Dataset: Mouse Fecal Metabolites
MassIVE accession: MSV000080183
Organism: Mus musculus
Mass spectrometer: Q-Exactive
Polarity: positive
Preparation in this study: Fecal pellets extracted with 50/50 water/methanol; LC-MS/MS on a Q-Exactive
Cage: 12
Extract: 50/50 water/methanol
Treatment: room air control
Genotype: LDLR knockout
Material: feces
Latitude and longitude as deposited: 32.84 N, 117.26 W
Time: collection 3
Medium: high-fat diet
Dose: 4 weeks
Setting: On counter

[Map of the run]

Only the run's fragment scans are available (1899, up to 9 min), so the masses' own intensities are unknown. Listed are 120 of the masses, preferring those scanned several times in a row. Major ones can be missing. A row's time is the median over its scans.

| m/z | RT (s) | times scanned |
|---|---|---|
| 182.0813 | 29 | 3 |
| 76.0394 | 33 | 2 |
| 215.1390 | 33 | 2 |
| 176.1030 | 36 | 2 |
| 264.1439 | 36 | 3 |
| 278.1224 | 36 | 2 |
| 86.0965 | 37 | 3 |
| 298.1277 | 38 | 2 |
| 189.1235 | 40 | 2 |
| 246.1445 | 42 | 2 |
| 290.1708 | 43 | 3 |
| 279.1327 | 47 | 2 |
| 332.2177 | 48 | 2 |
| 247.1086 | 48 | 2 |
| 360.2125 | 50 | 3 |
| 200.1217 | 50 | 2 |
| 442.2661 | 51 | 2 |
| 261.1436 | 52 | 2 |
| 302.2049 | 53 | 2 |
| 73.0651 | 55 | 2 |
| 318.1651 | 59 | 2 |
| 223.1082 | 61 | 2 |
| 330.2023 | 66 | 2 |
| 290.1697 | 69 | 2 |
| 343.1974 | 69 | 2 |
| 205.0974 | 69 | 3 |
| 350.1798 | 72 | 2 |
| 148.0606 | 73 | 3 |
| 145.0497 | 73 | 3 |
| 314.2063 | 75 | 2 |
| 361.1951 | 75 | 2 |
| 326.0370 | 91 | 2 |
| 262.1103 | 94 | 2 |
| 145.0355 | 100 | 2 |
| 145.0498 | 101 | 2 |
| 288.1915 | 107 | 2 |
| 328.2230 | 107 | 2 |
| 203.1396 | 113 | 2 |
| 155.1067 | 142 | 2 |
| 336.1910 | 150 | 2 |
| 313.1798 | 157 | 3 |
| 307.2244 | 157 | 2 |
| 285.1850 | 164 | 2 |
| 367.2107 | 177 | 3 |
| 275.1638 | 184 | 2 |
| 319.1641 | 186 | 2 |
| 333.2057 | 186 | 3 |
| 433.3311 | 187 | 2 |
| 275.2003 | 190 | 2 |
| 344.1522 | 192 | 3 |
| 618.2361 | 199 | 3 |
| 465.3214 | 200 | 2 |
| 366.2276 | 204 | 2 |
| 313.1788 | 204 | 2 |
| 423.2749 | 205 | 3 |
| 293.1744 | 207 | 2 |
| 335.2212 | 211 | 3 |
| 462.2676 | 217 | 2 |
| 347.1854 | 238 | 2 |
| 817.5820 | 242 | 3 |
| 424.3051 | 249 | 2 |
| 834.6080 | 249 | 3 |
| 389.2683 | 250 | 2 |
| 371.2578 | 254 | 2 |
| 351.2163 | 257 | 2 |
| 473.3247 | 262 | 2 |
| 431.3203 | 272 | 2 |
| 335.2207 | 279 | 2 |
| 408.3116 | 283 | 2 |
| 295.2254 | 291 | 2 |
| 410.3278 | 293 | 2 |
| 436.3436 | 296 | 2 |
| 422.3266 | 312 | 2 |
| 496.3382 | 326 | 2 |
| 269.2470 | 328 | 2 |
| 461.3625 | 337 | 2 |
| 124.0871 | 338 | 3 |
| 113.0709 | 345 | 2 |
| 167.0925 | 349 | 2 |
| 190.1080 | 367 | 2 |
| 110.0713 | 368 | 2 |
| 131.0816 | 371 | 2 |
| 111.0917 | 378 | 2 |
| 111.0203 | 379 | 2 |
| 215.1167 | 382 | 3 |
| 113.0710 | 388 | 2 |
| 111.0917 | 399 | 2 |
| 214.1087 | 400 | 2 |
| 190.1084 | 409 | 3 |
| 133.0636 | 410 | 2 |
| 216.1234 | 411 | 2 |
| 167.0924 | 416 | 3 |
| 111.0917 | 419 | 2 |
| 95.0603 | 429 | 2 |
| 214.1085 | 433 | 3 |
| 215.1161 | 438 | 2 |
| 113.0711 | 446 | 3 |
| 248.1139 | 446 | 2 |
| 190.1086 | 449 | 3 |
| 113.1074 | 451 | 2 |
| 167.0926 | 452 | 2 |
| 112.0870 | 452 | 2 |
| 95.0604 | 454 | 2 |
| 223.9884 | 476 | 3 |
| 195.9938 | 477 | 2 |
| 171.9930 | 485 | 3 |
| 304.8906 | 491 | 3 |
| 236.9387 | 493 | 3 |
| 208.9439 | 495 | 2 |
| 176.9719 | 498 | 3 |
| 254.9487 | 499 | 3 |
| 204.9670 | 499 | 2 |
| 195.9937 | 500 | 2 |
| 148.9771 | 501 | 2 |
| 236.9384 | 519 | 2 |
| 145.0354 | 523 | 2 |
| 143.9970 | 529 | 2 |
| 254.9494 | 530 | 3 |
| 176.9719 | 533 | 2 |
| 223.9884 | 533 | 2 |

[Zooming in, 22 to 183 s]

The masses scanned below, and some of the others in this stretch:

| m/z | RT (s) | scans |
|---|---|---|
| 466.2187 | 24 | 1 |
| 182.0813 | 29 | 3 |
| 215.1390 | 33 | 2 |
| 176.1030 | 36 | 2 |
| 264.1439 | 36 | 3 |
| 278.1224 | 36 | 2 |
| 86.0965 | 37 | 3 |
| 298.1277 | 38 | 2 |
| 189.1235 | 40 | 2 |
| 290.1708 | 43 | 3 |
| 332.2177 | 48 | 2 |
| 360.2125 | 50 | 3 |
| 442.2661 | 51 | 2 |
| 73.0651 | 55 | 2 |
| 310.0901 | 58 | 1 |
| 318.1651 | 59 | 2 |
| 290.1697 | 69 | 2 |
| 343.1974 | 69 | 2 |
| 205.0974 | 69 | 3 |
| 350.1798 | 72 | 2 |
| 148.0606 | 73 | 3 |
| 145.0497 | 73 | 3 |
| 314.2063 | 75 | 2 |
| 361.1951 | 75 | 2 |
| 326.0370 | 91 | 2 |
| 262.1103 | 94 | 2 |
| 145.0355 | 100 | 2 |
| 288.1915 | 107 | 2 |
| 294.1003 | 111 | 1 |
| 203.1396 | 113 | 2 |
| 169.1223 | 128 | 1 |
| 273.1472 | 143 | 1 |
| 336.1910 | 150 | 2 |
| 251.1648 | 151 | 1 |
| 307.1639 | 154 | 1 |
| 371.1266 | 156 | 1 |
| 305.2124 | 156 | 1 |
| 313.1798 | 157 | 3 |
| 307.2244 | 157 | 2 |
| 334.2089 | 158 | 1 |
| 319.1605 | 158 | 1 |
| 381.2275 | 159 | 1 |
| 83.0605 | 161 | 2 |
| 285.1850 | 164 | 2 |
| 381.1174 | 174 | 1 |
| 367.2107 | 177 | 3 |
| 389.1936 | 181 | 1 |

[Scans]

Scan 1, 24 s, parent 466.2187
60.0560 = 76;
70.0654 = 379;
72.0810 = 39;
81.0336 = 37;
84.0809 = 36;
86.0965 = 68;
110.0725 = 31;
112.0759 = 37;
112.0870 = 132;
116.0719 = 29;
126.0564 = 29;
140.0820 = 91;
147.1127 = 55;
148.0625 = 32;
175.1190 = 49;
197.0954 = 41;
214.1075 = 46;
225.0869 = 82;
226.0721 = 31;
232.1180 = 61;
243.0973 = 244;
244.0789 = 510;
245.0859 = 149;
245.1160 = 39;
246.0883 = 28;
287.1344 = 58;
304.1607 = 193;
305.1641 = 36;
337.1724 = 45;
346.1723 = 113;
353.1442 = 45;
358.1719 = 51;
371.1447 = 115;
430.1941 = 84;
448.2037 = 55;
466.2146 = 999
By mass alone: 147.1127 C6H15N2O2+, 86.0965 C5H12N+, 84.0809 C5H10N+, 72.0810 C4H10N+, 70.0654 C4H8N+. Often a marker: 70.0654 (proline immonium); isomers are possible.

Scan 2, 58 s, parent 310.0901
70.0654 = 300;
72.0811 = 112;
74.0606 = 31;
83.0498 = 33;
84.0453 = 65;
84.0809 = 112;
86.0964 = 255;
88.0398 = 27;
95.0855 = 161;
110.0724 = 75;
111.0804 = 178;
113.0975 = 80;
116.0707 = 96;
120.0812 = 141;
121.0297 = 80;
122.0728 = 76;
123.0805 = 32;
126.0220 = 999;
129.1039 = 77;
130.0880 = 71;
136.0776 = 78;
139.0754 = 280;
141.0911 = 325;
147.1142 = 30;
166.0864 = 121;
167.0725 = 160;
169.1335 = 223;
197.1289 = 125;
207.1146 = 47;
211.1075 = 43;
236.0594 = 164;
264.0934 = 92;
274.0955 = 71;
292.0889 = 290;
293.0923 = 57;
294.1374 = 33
By mass alone: 120.0812 C8H10N+, 116.0707 C5H10NO2+, 95.0855 C7H11+, 86.0964 C5H12N+, 84.0809 C5H10N+, 84.0453 C4H6NO+, 72.0811 C4H10N+, 70.0654 C4H8N+. Often a marker: 86.0964 (leucine or isoleucine immonium), 70.0654 (proline immonium); isomers are possible.

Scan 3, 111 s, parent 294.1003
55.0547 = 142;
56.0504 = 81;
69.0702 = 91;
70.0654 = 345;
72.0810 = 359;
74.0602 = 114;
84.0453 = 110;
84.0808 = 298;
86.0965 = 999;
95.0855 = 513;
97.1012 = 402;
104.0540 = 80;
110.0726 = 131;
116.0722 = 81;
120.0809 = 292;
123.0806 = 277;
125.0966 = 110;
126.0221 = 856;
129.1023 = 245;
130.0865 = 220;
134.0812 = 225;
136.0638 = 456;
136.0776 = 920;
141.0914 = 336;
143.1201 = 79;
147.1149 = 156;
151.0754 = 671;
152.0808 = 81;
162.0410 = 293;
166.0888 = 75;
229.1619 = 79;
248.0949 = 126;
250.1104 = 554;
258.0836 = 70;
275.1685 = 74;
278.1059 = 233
Mass differences fit CO2 to 250.1104, CH2O2 to 248.0949. By mass alone: 134.0812 C5H12NO3+, 125.0966 C8H13O+, 120.0809 C8H10N+, 97.1012 C7H13+, 95.0855 C7H11+, 86.0965 C5H12N+, 84.0808 C5H10N+, 84.0453 C4H6NO+, 74.0602 C3H8NO+, 72.0810 C4H10N+, 70.0654 C4H8N+, 69.0702 C5H9+, 56.0504 C3H6N+, 55.0547 C4H7+. Often a marker: 120.0809 (phenylalanine immonium), 86.0965 (leucine or isoleucine immonium), 84.0808 (lysine or pipecolate immonium); isomers are possible.

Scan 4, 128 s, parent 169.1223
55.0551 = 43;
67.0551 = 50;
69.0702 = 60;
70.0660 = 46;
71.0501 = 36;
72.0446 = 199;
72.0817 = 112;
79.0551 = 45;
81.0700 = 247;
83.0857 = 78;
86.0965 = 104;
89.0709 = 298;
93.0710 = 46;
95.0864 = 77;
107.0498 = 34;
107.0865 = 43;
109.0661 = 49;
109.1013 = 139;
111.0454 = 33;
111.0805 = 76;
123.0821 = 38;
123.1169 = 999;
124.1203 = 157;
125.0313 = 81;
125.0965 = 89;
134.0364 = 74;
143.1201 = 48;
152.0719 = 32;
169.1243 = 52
Mass differences fit CH2O2 to 123.1169, C2H4O2 to 109.1013. By mass alone: 125.0965 C8H13O+, 123.1169 C9H15+, 109.1013 C8H13+, 95.0864 C7H11+, 83.0857 C6H11+, 81.0700 C6H9+, 69.0702 C5H9+, 67.0551 C5H7+.

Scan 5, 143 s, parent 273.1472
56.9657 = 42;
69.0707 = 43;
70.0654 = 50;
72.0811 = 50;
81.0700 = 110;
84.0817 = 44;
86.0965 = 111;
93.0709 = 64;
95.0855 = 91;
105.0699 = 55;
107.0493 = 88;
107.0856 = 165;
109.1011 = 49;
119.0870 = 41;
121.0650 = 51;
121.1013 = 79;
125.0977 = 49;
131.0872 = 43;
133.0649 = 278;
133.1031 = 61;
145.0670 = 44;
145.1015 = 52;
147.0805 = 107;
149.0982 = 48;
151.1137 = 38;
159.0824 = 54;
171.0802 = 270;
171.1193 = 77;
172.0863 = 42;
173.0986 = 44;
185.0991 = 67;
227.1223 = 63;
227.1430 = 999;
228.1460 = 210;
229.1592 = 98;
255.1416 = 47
Mass differences fit CH2O2 to 227.1430. By mass alone: 145.1015 C11H13+, 121.1013 C9H13+, 107.0856 C8H11+, 105.0699 C8H9+, 95.0855 C7H11+, 93.0709 C7H9+, 86.0965 C5H12N+, 81.0700 C6H9+, 72.0811 C4H10N+, 70.0654 C4H8N+.

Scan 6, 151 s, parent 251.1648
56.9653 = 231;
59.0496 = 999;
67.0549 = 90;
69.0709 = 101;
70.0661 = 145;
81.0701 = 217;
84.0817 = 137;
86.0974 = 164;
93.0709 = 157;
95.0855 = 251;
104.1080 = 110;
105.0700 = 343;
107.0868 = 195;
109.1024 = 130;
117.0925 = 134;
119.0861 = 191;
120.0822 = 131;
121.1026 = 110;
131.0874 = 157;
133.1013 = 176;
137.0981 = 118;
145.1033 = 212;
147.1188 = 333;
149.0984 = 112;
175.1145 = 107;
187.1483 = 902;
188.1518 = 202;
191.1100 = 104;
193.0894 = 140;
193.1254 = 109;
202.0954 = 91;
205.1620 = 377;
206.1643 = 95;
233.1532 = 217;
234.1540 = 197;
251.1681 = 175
Mass differences fit CH2O2 + H2O to 187.1483. By mass alone: 133.1013 C10H13+, 119.0861 C9H11+, 105.0700 C8H9+, 104.1080 C5H14NO+, 95.0855 C7H11+, 93.0709 C7H9+, 86.0974 C5H12N+, 84.0817 C5H10N+, 81.0701 C6H9+, 70.0661 C4H8N+, 69.0709 C5H9+, 67.0549 C5H7+, 59.0496 C3H7O+. Often a marker: 86.0974 (leucine or isoleucine immonium); isomers are possible.

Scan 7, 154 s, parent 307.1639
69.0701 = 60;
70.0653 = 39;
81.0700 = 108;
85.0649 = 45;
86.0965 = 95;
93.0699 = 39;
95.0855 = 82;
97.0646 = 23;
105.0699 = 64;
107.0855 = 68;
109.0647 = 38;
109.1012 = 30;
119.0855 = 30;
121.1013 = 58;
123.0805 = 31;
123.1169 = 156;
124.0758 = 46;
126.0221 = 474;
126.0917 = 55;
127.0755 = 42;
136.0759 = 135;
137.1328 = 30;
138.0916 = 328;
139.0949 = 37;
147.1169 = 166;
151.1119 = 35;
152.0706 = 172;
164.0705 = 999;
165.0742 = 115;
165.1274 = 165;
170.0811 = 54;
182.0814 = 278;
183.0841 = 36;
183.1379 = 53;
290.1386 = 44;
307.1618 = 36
Best ion formula, uncertain: C14H24N2NaO4+. This ion alone may not settle the call. Estimated probability 0.62.
Fragment ions:
- 69.0701: C5H9+
- 81.0700: C6H9+
- 85.0649: C5H9O+
- 86.0965: C5H12N+
- 95.0855: C7H11+
- 105.0699: C8H9+
- 107.0855: C8H11+
- 121.1013: C9H13+ (loss of C5H11N2NaO4)
- 123.1169: C9H15+ (loss of C5H9N2NaO4)
- 124.0758: C7H10NO+ (loss of C7H14NNaO3)
- 126.0917: C7H12NO+ (loss of C7H12NNaO3)
- 127.0755: C7H11O2+ (loss of C7H13N2NaO2)
- 136.0759: C8H10NO+ (loss of C6H14NNaO3)
- 138.0916: C8H12NO+ (loss of C6H12NNaO3)
- 147.1169: C11H15+ (loss of C3H9N2NaO4)
- 152.0706: C8H10NO2+ (loss of C6H14NNaO2)
- 164.0705: C9H10NO2+
- 165.1274: C11H17O+ (loss of C3H7N2NaO3)
- 170.0811: C8H12NO3+ (loss of C6H12NNaO)
- 182.0814: C9H12NO3+ (loss of C5H12NNaO)
- 183.1379: C11H19O2+ (loss of C3H5N2NaO2)
- 307.1618: C14H24N2NaO4+ (precursor)

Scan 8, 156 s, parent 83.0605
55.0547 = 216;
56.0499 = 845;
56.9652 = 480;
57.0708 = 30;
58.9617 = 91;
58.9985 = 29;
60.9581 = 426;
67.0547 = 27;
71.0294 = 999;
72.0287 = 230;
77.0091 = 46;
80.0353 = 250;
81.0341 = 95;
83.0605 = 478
The ion is C4H7N2+. A better scan would help confirm this. Some main peaks are unassigned, so the spectrum may be mixed.

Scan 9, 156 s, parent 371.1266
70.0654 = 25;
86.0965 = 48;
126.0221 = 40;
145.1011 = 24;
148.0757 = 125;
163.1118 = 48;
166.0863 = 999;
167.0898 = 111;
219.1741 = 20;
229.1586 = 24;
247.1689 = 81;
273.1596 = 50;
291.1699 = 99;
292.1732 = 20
Formula candidates: C16H23N2O6S+ 0.16.

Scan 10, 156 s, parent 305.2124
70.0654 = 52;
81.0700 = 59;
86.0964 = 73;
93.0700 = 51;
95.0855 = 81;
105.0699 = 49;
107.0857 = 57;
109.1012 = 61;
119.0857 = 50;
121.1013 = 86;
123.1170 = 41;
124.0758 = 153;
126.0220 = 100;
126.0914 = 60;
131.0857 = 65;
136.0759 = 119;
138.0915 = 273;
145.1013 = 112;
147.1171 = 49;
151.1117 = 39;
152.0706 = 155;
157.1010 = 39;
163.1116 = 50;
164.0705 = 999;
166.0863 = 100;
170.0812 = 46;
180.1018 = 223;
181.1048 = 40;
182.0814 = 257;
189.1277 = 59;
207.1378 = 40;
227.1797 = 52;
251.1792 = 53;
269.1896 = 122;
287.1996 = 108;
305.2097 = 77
Best ion formula, uncertain: C19H29O3+. This ion alone may not settle the call. Some main peaks are unassigned, so the spectrum may be mixed.

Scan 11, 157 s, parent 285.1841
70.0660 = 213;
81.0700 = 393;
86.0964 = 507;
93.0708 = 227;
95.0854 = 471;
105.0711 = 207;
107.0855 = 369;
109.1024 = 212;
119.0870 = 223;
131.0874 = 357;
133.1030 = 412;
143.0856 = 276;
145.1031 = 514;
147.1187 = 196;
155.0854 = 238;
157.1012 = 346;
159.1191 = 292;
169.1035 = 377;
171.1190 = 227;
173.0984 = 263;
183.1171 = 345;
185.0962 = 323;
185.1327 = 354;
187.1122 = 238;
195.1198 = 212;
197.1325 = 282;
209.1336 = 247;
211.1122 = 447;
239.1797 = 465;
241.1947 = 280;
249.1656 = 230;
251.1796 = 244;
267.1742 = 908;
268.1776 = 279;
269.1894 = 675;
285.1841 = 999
Mass differences fit H2O to 267.1742, CO2 to 241.1947, CH2O2 to 239.1797. By mass alone: 157.1012 C12H13+, 155.0854 C12H11+, 143.0856 C11H11+, 107.0855 C8H11+, 95.0854 C7H11+, 93.0708 C7H9+, 86.0964 C5H12N+, 81.0700 C6H9+, 70.0660 C4H8N+. Often a marker: 86.0964 (leucine or isoleucine immonium), 70.0660 (proline immonium); isomers are possible.

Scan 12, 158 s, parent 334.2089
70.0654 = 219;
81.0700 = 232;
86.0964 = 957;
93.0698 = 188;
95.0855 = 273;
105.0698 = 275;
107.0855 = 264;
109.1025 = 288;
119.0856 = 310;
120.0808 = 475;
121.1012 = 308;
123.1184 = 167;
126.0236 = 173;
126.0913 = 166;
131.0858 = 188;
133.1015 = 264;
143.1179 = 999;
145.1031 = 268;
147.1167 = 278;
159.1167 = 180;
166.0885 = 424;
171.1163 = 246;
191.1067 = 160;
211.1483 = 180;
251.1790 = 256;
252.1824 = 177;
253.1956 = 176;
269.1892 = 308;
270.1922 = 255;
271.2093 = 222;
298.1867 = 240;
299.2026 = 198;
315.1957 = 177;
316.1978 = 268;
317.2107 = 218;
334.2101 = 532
Mass differences fit H2O to 316.1978, 2 H2O to 298.1867, CH2O2 + H2O to 270.1922. By mass alone: 147.1167 C11H15+, 133.1015 C10H13+, 131.0858 C10H11+, 121.1012 C9H13+, 120.0808 C8H10N+, 119.0856 C9H11+, 107.0855 C8H11+, 105.0698 C8H9+, 95.0855 C7H11+, 93.0698 C7H9+, 86.0964 C5H12N+, 81.0700 C6H9+, 70.0654 C4H8N+. Often a marker: 120.0808 (phenylalanine immonium), 86.0964 (leucine or isoleucine immonium), 70.0654 (proline immonium); isomers are possible.

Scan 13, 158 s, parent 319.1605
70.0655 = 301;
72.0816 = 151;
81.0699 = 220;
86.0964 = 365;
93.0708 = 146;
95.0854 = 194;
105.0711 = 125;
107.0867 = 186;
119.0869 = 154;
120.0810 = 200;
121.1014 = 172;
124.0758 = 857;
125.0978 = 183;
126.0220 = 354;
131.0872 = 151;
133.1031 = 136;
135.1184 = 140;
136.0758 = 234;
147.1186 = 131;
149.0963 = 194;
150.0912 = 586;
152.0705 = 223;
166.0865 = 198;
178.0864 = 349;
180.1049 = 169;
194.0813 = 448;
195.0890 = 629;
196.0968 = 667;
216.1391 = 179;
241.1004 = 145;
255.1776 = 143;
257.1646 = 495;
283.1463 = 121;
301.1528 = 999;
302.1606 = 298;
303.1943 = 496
By mass alone: 120.0810 C8H10N+, 95.0854 C7H11+, 93.0708 C7H9+, 86.0964 C5H12N+, 81.0699 C6H9+, 72.0816 C4H10N+, 70.0655 C4H8N+. Often a marker: 120.0810 (phenylalanine immonium), 86.0964 (leucine or isoleucine immonium), 70.0655 (proline immonium); isomers are possible. Formula candidates: C12H23N4O6+ 0.38.

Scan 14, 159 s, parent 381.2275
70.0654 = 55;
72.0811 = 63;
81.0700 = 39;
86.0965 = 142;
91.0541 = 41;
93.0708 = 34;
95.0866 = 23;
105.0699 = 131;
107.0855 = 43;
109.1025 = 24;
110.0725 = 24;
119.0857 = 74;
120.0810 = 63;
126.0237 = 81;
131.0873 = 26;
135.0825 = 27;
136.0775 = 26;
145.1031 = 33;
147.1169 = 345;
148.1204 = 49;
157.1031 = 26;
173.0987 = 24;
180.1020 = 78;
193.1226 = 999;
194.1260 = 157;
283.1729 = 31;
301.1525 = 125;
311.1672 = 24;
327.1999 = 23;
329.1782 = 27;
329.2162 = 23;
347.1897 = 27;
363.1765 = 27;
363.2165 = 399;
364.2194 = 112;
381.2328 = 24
Mass differences fit H2O to 363.2165. By mass alone: 147.1169 C11H15+, 120.0810 C8H10N+, 119.0857 C9H11+, 105.0699 C8H9+, 86.0965 C5H12N+, 72.0811 C4H10N+, 70.0654 C4H8N+. Formula candidates: C22H29N4O2+ 0.34.

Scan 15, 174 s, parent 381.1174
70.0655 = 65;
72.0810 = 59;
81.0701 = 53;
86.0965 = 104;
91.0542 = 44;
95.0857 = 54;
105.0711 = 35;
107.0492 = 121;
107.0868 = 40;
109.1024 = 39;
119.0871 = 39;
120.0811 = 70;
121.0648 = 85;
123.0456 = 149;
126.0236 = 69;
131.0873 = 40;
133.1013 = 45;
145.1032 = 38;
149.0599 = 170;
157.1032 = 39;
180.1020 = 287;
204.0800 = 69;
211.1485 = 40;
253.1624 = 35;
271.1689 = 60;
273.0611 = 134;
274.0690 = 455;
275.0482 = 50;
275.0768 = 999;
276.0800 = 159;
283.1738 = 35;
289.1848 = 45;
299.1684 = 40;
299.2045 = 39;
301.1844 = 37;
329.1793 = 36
Best ion formula, uncertain: C19H17N4O5+. Estimated probability 0.66.
Fragment ions:
- 70.0655: C4H8N+
- 81.0701: C6H9+
- 91.0542: C7H7+
- 95.0857: C7H11+
- 107.0492: C7H7O+
- 120.0811: C8H10N+
- 121.0648: C8H9O+
- 149.0599: C9H9O2+
- 204.0800: C15H10N+ (loss of C4H7N3O5)
- 273.0611: C12H9N4O4+ (loss of C7H8O)
- 274.0690: C12H10N4O4+•
- 275.0768: C12H11N4O4+ (loss of C7H6O)

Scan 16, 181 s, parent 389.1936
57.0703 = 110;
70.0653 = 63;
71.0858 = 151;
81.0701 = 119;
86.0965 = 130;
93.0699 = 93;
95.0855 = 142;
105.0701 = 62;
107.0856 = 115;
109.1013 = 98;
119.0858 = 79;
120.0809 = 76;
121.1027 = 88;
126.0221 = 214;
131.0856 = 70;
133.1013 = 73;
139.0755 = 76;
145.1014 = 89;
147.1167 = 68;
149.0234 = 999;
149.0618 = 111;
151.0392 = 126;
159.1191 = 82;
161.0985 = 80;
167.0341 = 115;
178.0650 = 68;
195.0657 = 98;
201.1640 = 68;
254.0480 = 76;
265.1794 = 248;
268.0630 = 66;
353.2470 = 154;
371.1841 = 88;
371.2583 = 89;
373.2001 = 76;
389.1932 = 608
By mass alone: 147.1167 C11H15+, 145.1014 C11H13+, 133.1013 C10H13+, 131.0856 C10H11+, 120.0809 C8H10N+, 119.0858 C9H11+, 109.1013 C8H13+, 107.0856 C8H11+, 105.0701 C8H9+, 95.0855 C7H11+, 93.0699 C7H9+, 86.0965 C5H12N+, 81.0701 C6H9+, 71.0858 C5H11+, 70.0653 C4H8N+, 57.0703 C4H9+.

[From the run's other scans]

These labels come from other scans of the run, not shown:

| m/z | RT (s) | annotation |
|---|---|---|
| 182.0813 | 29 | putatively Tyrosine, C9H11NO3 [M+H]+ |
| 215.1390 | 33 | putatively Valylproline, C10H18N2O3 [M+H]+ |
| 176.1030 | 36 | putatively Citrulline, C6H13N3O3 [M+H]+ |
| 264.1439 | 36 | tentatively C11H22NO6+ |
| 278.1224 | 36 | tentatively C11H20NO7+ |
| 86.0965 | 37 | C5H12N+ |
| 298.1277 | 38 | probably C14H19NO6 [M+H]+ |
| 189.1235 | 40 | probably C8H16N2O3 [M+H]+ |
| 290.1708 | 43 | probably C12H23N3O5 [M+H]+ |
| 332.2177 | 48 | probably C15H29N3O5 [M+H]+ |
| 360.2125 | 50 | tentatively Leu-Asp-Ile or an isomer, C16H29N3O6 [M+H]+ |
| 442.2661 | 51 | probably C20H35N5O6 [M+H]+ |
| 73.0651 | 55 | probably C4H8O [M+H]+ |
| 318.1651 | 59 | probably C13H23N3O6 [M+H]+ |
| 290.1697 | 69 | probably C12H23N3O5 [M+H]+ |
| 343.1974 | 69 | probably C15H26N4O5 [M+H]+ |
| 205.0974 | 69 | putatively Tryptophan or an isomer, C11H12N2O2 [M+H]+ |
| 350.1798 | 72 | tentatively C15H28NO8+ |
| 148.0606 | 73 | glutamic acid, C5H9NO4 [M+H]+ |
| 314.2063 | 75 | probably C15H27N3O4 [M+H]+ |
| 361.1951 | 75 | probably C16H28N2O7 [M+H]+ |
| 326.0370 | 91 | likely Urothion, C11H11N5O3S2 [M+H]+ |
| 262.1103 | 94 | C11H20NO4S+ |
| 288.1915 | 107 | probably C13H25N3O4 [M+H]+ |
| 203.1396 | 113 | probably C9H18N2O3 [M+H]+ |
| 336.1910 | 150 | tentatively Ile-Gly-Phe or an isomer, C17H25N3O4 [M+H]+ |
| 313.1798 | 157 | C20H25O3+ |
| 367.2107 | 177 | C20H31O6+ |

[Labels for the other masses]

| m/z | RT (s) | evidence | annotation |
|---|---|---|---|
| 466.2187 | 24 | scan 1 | unassigned |
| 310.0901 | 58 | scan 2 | unassigned |
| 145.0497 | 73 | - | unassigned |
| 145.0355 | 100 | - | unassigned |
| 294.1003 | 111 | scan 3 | unassigned |
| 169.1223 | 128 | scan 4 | unassigned |
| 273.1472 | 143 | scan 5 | unassigned |
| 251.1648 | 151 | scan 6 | unassigned |
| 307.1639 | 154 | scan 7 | tentatively C14H24N2NaO4+ |
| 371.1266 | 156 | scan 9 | unassigned |
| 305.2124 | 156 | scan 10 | tentatively C19H29O3+ (the spectrum may be mixed) |
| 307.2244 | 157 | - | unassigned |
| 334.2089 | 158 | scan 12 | unassigned |
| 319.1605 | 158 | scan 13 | unassigned |
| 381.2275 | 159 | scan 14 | unassigned |
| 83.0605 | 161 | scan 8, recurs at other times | probably C4H7N2+ (the spectrum may be mixed) (perhaps background, or a peak's tail) |
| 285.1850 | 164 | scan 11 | unassigned |
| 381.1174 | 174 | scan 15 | tentatively C19H17N4O5+ |
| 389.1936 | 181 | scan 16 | unassigned |